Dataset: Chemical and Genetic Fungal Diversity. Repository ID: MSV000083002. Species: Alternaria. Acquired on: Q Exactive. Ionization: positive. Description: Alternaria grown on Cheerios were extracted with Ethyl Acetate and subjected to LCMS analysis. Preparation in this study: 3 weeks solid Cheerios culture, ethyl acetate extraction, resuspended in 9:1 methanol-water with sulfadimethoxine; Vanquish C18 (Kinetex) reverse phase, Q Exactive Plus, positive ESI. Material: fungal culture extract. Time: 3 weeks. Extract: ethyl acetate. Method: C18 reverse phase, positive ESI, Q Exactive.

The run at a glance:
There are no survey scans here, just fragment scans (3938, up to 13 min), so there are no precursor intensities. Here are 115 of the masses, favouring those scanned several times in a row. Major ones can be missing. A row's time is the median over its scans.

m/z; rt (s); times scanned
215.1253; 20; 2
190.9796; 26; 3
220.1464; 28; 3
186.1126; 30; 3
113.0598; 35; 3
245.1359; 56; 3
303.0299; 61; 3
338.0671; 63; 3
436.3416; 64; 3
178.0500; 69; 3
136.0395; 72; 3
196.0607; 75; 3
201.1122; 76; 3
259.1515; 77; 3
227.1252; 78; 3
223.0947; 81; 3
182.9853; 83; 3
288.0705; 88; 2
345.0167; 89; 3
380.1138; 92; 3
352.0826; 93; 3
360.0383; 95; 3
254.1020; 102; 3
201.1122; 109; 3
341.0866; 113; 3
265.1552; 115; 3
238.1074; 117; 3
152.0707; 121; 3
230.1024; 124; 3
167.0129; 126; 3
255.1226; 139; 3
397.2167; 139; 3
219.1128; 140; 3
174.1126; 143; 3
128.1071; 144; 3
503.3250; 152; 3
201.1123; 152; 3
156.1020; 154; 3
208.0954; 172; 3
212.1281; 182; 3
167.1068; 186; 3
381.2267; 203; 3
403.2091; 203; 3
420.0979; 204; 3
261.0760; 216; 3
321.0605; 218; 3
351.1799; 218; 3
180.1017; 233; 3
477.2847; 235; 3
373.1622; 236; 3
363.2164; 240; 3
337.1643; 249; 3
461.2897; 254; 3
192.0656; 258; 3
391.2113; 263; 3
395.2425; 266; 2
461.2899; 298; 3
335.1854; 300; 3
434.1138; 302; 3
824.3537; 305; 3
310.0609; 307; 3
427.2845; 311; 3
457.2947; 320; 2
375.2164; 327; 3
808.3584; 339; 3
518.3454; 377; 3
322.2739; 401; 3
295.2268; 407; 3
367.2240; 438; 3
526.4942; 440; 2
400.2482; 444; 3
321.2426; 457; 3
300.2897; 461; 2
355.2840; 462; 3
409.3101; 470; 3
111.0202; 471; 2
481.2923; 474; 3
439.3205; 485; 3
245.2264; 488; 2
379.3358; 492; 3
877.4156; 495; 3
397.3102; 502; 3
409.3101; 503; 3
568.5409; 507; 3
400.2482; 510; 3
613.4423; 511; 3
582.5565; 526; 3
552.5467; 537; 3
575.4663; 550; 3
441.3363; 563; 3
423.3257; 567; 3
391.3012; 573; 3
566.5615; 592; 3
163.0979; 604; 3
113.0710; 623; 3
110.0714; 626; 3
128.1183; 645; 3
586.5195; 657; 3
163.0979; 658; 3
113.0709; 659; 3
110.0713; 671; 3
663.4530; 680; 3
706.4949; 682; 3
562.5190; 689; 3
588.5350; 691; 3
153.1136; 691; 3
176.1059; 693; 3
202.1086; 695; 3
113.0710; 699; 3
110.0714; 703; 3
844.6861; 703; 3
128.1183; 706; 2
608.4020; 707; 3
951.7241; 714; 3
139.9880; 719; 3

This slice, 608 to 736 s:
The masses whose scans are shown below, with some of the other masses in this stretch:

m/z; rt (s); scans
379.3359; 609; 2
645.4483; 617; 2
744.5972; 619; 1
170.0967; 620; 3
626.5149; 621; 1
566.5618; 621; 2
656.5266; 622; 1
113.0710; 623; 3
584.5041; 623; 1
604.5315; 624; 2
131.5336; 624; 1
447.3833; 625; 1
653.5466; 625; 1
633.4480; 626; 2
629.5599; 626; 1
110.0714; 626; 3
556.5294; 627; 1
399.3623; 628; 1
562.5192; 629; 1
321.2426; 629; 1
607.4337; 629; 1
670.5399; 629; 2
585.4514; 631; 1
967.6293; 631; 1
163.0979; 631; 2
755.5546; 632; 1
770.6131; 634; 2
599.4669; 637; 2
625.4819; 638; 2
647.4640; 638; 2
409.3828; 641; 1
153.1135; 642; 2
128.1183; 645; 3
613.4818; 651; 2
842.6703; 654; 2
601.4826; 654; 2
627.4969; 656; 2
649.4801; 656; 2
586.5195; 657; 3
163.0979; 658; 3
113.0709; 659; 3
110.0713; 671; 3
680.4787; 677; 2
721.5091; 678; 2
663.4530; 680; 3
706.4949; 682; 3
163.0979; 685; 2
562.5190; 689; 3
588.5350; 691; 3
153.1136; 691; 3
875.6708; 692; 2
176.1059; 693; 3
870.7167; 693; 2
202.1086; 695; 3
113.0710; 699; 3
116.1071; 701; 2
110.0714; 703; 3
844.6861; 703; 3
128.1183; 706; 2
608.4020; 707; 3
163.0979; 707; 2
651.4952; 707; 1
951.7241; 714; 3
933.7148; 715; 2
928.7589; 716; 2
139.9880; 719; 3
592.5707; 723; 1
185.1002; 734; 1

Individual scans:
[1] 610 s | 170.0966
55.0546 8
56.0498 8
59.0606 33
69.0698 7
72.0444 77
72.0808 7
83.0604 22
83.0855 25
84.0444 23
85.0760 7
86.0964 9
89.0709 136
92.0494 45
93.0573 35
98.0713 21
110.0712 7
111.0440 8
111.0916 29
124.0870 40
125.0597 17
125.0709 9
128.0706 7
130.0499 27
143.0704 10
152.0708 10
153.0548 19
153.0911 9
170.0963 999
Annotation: Tentative composition C12H12N+. This scan alone may not settle the call.

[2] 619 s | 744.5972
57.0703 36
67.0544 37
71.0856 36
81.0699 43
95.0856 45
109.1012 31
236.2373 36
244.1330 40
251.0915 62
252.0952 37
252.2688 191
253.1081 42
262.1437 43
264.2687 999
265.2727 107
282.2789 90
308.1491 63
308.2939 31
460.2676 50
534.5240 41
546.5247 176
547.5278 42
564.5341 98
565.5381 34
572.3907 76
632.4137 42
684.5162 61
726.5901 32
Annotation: Ion C42H82NO9+, likely [M+H]+ of C42H81NO9; structure open. Estimated probability 0.94. Class: Sphingolipids.
Peaks:
  564.5341 C36H70NO3+
  546.5247 C36H68NO2+
  534.5240 C35H68NO2+
  308.1491 C16H22NO5+
  282.2789 C18H36NO+
  264.2687 C18H34N+
  262.1437 C15H20NO3+
  253.1081 C13H17O5+
  252.2688 C17H34N+
  251.0915 C13H15O5+
  95.0856 C7H11+
  81.0699 C6H9+

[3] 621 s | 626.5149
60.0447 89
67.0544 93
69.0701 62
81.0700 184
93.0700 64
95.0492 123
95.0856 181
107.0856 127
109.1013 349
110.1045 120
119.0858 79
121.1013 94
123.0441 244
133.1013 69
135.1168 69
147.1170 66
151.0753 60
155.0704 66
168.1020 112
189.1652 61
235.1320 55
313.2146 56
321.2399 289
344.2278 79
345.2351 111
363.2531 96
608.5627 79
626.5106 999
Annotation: By mass alone: 155.0704 C8H11O3+, 147.1170 C11H15+, 135.1168 C10H15+, 133.1013 C10H13+, 123.0441 C7H7O2+, 119.0858 C9H11+, 109.1013 C8H13+, 107.0856 C8H11+, 95.0856 C7H11+, 95.0492 C6H7O+, 93.0700 C7H9+, 81.0700 C6H9+, 69.0701 C5H9+, 67.0544 C5H7+, 60.0447 C2H6NO+.

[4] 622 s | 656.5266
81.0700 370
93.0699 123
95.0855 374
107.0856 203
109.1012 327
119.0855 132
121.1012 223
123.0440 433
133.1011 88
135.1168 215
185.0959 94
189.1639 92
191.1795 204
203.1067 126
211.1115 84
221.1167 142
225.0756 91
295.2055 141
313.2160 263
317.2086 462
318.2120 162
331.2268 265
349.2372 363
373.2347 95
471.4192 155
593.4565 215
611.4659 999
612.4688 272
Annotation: By mass alone: 135.1168 C10H15+, 133.1011 C10H13+, 123.0440 C7H7O2+, 119.0855 C9H11+, 109.1012 C8H13+, 107.0856 C8H11+, 95.0855 C7H11+, 93.0699 C7H9+, 81.0700 C6H9+.

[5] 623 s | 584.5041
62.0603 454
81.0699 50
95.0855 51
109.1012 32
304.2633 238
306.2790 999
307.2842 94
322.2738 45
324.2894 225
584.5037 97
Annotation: Ion C38H66NO3+, likely [M+H]+ of C38H65NO3; structure open. Estimated probability 0.71.
Possible structures for C38H65NO3 [M+H]+ (probability):
  CCC=CCC=CCC=CCCCCCCCC(=O)OCCNC(=O)CCCCCCCC=CCC=CCCCCC (in silico) (10%)
  CCC=CCC=CCC=CCCCCCCCC(=O)N(CCO)C(=O)CCCCCCCC=CCC=CCCCCC (in silico) (5%)
  not listed (85%)
Peaks:
  584.5037 C38H66NO3+ (precursor)
  324.2894 C20H38NO2+
  322.2738 C20H36NO2+
  306.2790 C20H36NO+
  304.2633 C20H34NO+
  95.0855 C7H11+
  81.0699 C6H9+
  62.0603 C2H8NO+

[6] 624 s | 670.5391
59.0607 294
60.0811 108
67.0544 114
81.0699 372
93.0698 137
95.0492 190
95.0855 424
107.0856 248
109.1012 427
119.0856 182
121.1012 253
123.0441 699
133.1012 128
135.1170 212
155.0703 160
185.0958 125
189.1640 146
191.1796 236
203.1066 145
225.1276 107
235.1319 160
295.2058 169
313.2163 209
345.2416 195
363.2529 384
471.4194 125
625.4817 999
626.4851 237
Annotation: Mass differences fit C2H7N to 625.4817. By mass alone: 155.0703 C8H11O3+, 135.1170 C10H15+, 133.1012 C10H13+, 123.0441 C7H7O2+, 119.0856 C9H11+, 109.1012 C8H13+, 107.0856 C8H11+, 95.0855 C7H11+, 95.0492 C6H7O+, 93.0698 C7H9+, 81.0699 C6H9+, 67.0544 C5H7+, 60.0811 C3H10N+, 59.0607 C2H7N2+.

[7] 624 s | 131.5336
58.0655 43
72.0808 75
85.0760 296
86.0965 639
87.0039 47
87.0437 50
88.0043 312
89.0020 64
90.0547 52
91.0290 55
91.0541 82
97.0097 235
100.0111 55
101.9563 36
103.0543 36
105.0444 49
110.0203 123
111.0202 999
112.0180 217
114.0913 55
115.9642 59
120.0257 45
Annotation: Unknown.

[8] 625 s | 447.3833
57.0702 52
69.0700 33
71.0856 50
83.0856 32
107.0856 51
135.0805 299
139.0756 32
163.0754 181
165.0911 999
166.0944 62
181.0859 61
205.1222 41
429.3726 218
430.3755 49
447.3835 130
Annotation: [M+H]+ of C29H50O3; a weak lead is Tocopherylquinone, CC1=C(C)C(=O)C(CCC(C)(O)CCCC(C)CCCC(C)CCCC(C)C)=C(C)C1=O or something close to it. Estimated probability 0.50. Class: Prenol lipids.
Peaks:
  447.3835 C29H51O3+ (precursor)
  429.3726 C29H49O2+ (loss of H2O)
  205.1222 C13H17O2+
  181.0859 C10H13O3+
  165.0911 C10H13O2+
  163.0754 C10H11O2+
  135.0805 C9H11O+
  107.0856 C8H11+
  71.0856 C5H11+
  57.0702 C4H9+

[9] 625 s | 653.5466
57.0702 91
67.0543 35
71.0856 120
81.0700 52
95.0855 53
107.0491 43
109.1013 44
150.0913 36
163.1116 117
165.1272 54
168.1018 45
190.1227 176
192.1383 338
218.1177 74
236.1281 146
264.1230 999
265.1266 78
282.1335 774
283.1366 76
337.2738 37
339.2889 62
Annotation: Tentative composition C38H73N2O6+. The call may need more than this one scan. Estimated probability 0.59.
Peaks:
  339.2889 C21H39O3+
  282.1335 C14H20NO5+
  264.1230 C14H18NO4+
  236.1281 C13H18NO3+
  218.1177 C13H16NO2+
  192.1383 C12H18NO+
  190.1227 C12H16NO+
  168.1018 C9H14NO2+
  165.1272 C11H17O+
  163.1116 C11H15O+
  109.1013 C8H13+
  107.0491 C7H7O+
  95.0855 C7H11+
  81.0700 C6H9+
  71.0856 C5H11+
  57.0702 C4H9+

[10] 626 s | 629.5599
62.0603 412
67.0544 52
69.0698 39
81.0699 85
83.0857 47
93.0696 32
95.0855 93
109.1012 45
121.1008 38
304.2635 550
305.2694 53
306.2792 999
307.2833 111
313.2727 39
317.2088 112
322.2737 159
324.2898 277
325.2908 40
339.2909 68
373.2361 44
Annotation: By mass alone: 95.0855 C7H11+, 81.0699 C6H9+, 67.0544 C5H7+, 62.0603 C2H8NO+. Candidate ion formulas, none certain: C40H73N2O3+ 0.14.

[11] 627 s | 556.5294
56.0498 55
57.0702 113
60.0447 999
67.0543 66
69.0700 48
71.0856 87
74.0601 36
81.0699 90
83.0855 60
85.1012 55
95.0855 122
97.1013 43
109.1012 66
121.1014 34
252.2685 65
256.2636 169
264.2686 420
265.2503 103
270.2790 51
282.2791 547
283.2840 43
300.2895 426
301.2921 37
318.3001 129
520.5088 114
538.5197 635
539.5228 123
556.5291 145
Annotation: Probably Cer 34:0;O3, C34H69NO4, as [M+H]+. Estimated probability 0.71.
Peaks:
  556.5291 C34H70NO4+ (precursor)
  538.5197 C34H68NO3+ (loss of H2O)
  520.5088 C34H66NO2+ (loss of 2 H2O)
  318.3001 C18H40NO3+
  300.2895 C18H38NO2+
  282.2791 C18H36NO+
  270.2790 C17H36NO+
  264.2686 C18H34N+
  256.2636 C16H34NO+
  252.2685 C17H34N+
  109.1012 C8H13+
  97.1013 C7H13+
  95.0855 C7H11+
  85.1012 C6H13+
  83.0855 C6H11+
  81.0699 C6H9+
  71.0856 C5H11+
  69.0700 C5H9+
  67.0543 C5H7+
  60.0447 C2H6NO+
  57.0702 C4H9+
  56.0498 C3H6N+

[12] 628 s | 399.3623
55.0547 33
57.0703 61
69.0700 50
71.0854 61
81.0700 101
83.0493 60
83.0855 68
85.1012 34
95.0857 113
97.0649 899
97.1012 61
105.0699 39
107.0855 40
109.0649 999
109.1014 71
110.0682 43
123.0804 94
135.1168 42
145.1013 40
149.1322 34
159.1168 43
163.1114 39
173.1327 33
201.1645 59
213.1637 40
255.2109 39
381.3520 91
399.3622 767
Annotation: [M+H]+ of C28H46O; best candidate, uncertain: campest-4-en-3-one, CC(C)C(C)CCC(C)C1CCC2C3CCC4=CC(=O)CCC4(C)C3CCC12C. Estimated probability 0.70.
Possible structures for C28H46O [M+H]+ (probability):
  campest-4-en-3-one, CC(C)C(C)CCC(C)C1CCC2C3CCC4=CC(=O)CCC4(C)C3CCC12C (70%)
  CCC(C)CCCC(C)C1CCC2C3CCC4=CC(=O)CCC4(C)C3CCC12C (3%)
  not listed (27%)
Peaks:
  399.3622 C28H47O+ (precursor)
  381.3520 C28H45+ (loss of H2O)
  201.1645 C15H21+
  159.1168 C12H15+
  135.1168 C10H15+
  123.0804 C8H11O+
  109.1014 C8H13+
  109.0649 C7H9O+
  107.0855 C8H11+
  97.1012 C7H13+
  97.0649 C6H9O+
  95.0857 C7H11+
  83.0855 C6H11+
  83.0493 C5H7O+
  81.0700 C6H9+
  71.0854 C5H11+
  69.0700 C5H9+
  57.0703 C4H9+

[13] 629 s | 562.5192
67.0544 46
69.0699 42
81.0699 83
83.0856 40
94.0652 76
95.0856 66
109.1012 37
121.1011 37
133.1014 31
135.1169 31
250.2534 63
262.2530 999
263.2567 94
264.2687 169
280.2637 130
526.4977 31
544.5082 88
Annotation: Tentatively the lipid Cer 36:3;O2 (C36H67NO3, [M+H]+). Estimated probability 0.61.
Peaks:
  544.5082 C36H66NO2+ (loss of H2O)
  280.2637 C18H34NO+
  264.2687 C18H34N+
  262.2530 C18H32N+
  250.2534 C17H32N+
  95.0856 C7H11+
  94.0652 C6H8N+
  81.0699 C6H9+
  69.0699 C5H9+
  67.0544 C5H7+

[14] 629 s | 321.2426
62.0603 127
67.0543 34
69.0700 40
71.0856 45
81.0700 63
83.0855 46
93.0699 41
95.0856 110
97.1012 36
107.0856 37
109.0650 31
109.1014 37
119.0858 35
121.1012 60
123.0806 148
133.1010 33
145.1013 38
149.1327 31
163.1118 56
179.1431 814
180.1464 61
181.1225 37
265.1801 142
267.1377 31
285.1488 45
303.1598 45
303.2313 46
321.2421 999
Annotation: Tentatively the lipid FA 20:4;O (C20H32O3, [M+H]+). Estimated probability 0.51.
Peaks:
  321.2421 C20H33O3+ (precursor)
  303.2313 C20H31O2+ (loss of H2O)
  265.1801 C16H25O3+ (loss of C4H8)
  181.1225 C11H17O2+
  179.1431 C12H19O+
  163.1118 C11H15O+
  145.1013 C11H13+
  133.1010 C10H13+
  123.0806 C8H11O+
  119.0858 C9H11+
  109.1014 C8H13+
  107.0856 C8H11+
  97.1012 C7H13+
  95.0856 C7H11+
  93.0699 C7H9+
  83.0855 C6H11+
  81.0700 C6H9+
  71.0856 C5H11+
  69.0700 C5H9+
  67.0543 C5H7+

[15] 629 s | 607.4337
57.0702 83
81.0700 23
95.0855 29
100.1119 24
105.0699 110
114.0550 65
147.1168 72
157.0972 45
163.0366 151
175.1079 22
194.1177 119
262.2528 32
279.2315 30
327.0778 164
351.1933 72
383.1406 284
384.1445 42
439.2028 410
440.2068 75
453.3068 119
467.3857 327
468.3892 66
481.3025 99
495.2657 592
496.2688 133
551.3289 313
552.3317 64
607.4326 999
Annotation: Tentative composition C37H60NaO5+. This scan alone may not settle the call. Some main peaks are unassigned, so the spectrum may be mixed.

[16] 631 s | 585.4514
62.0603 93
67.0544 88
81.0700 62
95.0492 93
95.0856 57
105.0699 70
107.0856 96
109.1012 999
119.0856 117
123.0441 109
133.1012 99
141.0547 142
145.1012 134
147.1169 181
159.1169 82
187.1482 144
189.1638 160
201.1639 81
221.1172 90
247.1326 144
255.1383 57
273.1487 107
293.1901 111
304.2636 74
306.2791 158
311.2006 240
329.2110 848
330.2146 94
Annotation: Ion C37H61O5+, likely [M+H]+ of C37H60O5; structure open. Estimated probability 0.77.
Peaks:
  329.2110 C21H29O3+
  311.2006 C21H27O2+
  293.1901 C21H25O+
  273.1487 C17H21O3+
  255.1383 C17H19O2+
  247.1326 C15H19O3+
  221.1172 C13H17O3+
  201.1639 C15H21+
  189.1638 C14H21+
  187.1482 C14H19+
  159.1169 C12H15+
  147.1169 C11H15+
  145.1012 C11H13+
  141.0547 C7H9O3+
  133.1012 C10H13+
  123.0441 C7H7O2+
  119.0856 C9H11+
  109.1012 C8H13+
  107.0856 C8H11+
  105.0699 C8H9+
  95.0856 C7H11+
  95.0492 C6H7O+
  81.0700 C6H9+
  67.0544 C5H7+

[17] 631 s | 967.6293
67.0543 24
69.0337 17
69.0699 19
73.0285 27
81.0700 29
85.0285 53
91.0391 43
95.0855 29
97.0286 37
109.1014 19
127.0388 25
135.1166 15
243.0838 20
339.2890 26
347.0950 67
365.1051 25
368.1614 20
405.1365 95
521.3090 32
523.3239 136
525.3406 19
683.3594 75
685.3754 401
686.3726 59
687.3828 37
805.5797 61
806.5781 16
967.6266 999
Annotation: By mass alone: 127.0388 C6H7O3+, 97.0286 C5H5O2+, 95.0855 C7H11+, 91.0391 C3H7O3+, 85.0285 C4H5O2+, 81.0700 C6H9+, 73.0285 C3H5O2+, 67.0543 C5H7+.

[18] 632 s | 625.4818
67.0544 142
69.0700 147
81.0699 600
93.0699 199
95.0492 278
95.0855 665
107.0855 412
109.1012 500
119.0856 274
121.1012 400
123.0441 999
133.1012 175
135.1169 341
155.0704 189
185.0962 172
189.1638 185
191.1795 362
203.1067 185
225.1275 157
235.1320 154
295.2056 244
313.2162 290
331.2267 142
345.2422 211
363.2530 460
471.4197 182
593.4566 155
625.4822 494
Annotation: Tentative composition C40H65O5+. This scan alone may not settle the call. Estimated probability 0.90.
Peaks:
  625.4822 C40H65O5+ (precursor)
  593.4566 C39H61O4+ (loss of CH4O)
  471.4197 C32H55O2+
  363.2530 C22H35O4+
  345.2422 C22H33O3+
  331.2267 C21H31O3+
  313.2162 C21H29O2+
  295.2056 C21H27O+
  235.1320 C14H19O3+
  225.1275 C16H17O+
  203.1067 C13H15O2+
  191.1795 C14H23+
  189.1638 C14H21+
  185.0962 C13H13O+
  155.0704 C8H11O3+
  135.1169 C10H15+
  133.1012 C10H13+
  123.0441 C7H7O2+
  119.0856 C9H11+
  109.1012 C8H13+
  107.0855 C8H11+
  95.0855 C7H11+
  95.0492 C6H7O+
  93.0699 C7H9+
  81.0699 C6H9+
  69.0700 C5H9+
  67.0544 C5H7+

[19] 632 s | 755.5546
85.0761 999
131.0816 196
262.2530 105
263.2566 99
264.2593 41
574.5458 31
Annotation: By mass alone: 131.0816 C5H11N2O2+, 85.0761 C4H9N2+.

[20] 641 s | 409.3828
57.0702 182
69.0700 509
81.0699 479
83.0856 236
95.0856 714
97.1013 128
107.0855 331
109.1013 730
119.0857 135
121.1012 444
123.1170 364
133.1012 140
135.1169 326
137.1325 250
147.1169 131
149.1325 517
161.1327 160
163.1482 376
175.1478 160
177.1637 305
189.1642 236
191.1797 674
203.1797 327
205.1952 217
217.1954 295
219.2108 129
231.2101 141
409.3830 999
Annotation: Ion formula C30H49+; adduct and structure open. Estimated probability 1.00.
Peaks:
  409.3830 C30H49+ (precursor)
  231.2101 C17H27+
  219.2108 C16H27+
  217.1954 C16H25+
  205.1952 C15H25+
  203.1797 C15H23+
  191.1797 C14H23+
  189.1642 C14H21+
  177.1637 C13H21+
  175.1478 C13H19+
  163.1482 C12H19+
  161.1327 C12H17+
  149.1325 C11H17+
  147.1169 C11H15+
  137.1325 C10H17+
  135.1169 C10H15+
  133.1012 C10H13+
  123.1170 C9H15+
  119.0857 C9H11+
  109.1013 C8H13+
  107.0855 C8H11+
  97.1013 C7H13+
  95.0856 C7H11+
  83.0856 C6H11+
  81.0699 C6H9+
  69.0700 C5H9+
  57.0702 C4H9+

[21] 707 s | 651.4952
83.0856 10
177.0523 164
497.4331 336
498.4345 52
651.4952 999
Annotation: Ion formula C40H68NaO5+; adduct and structure open. Another ion of the same compound would help confirm this. Estimated probability 0.91.
Peaks:
  651.4952 C40H68NaO5+ (precursor)
  497.4331 C32H58NaO2+
  177.0523 C8H10NaO3+

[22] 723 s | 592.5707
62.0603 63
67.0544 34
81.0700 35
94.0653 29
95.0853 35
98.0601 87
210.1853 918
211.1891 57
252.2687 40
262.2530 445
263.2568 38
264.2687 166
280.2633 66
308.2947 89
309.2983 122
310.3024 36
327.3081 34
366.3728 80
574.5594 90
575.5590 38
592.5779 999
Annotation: By mass alone: 98.0601 C5H8NO+, 62.0603 C2H8NO+.

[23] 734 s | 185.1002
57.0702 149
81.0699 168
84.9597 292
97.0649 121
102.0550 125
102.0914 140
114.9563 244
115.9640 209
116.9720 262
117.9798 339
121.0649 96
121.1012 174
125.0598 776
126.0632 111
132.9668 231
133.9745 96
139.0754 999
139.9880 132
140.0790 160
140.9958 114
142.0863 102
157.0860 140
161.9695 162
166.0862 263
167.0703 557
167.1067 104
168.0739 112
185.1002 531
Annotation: Ion formula C9H14NO3+; adduct and structure open. The selected precursor is its M+1 isotope peak. Estimated probability 0.97.

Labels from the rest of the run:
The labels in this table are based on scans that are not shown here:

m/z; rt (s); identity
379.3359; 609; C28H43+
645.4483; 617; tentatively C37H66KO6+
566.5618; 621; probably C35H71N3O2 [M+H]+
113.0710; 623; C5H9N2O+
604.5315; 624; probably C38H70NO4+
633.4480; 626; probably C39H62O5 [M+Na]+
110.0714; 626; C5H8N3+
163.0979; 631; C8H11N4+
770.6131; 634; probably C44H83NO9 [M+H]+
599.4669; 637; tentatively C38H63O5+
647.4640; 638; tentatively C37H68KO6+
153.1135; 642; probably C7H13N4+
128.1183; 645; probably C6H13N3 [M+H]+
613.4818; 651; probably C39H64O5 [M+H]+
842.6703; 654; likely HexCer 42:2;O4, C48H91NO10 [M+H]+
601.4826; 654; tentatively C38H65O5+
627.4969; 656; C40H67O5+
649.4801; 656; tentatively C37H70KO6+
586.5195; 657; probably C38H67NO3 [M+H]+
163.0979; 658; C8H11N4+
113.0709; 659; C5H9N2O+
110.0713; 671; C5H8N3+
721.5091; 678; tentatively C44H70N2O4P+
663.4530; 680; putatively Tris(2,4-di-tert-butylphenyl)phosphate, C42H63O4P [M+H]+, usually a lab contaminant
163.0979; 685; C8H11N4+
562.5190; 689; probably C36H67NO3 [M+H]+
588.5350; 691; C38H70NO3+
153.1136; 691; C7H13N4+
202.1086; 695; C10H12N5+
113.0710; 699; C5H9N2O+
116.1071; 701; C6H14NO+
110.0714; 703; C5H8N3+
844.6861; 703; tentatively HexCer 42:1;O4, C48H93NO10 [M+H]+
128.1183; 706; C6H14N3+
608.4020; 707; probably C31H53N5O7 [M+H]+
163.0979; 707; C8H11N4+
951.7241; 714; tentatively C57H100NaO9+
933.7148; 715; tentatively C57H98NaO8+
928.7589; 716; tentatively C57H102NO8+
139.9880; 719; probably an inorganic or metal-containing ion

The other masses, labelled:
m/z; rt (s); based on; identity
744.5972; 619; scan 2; probably C42H81NO9 [M+H]+
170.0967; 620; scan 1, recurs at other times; tentatively C12H12N+ (perhaps background, or a peak's tail)
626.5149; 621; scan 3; unlabelled
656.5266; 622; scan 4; unlabelled
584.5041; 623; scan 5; probably C38H65NO3 [M+H]+
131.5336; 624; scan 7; unlabelled
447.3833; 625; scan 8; tentatively Tocopherylquinone or an isomer, C29H50O3 [M+H]+
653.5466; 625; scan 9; tentatively C38H73N2O6+
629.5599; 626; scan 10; unlabelled
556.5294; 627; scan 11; likely Cer 34:0;O3, C34H69NO4 [M+H]+
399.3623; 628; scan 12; tentatively campest-4-en-3-one, C28H46O [M+H]+
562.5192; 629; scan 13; tentatively Cer 36:3;O2, C36H67NO3 [M+H]+
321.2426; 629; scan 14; tentatively FA 20:4;O, C20H32O3 [M+H]+
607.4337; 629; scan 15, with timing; probably [M+Na]+ of the molecule that gives 585.4514 (C37H60O5)
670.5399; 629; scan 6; unlabelled
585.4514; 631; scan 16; probably C37H60O5 [M+H]+
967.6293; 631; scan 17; unlabelled
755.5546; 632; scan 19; unlabelled
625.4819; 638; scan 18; tentatively C40H65O5+
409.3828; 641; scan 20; C30H49+
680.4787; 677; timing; probably [M+NH4]+ of the molecule that gives 663.4530 (putatively Tris(2,4-di-tert-butylphenyl)phosphate), usually a lab contaminant
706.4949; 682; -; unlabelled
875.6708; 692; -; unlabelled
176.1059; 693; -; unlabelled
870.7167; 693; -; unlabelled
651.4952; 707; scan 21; probably C40H68NaO5+
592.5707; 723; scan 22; unlabelled
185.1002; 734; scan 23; perhaps an isotope peak of C9H14NO3+

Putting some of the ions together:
- At 631 s, 2 masses probably come from one molecule, C37H60O5: 585.4514 [M+H]+ and 607.4337 [M+Na]+.
- At 680 s, 2 masses probably come from one molecule, putatively Tris(2,4-di-tert-butylphenyl)phosphate (C42H63O4P), usually a lab contaminant: 663.4530 [M+H]+ and 680.4787 [M+NH4]+.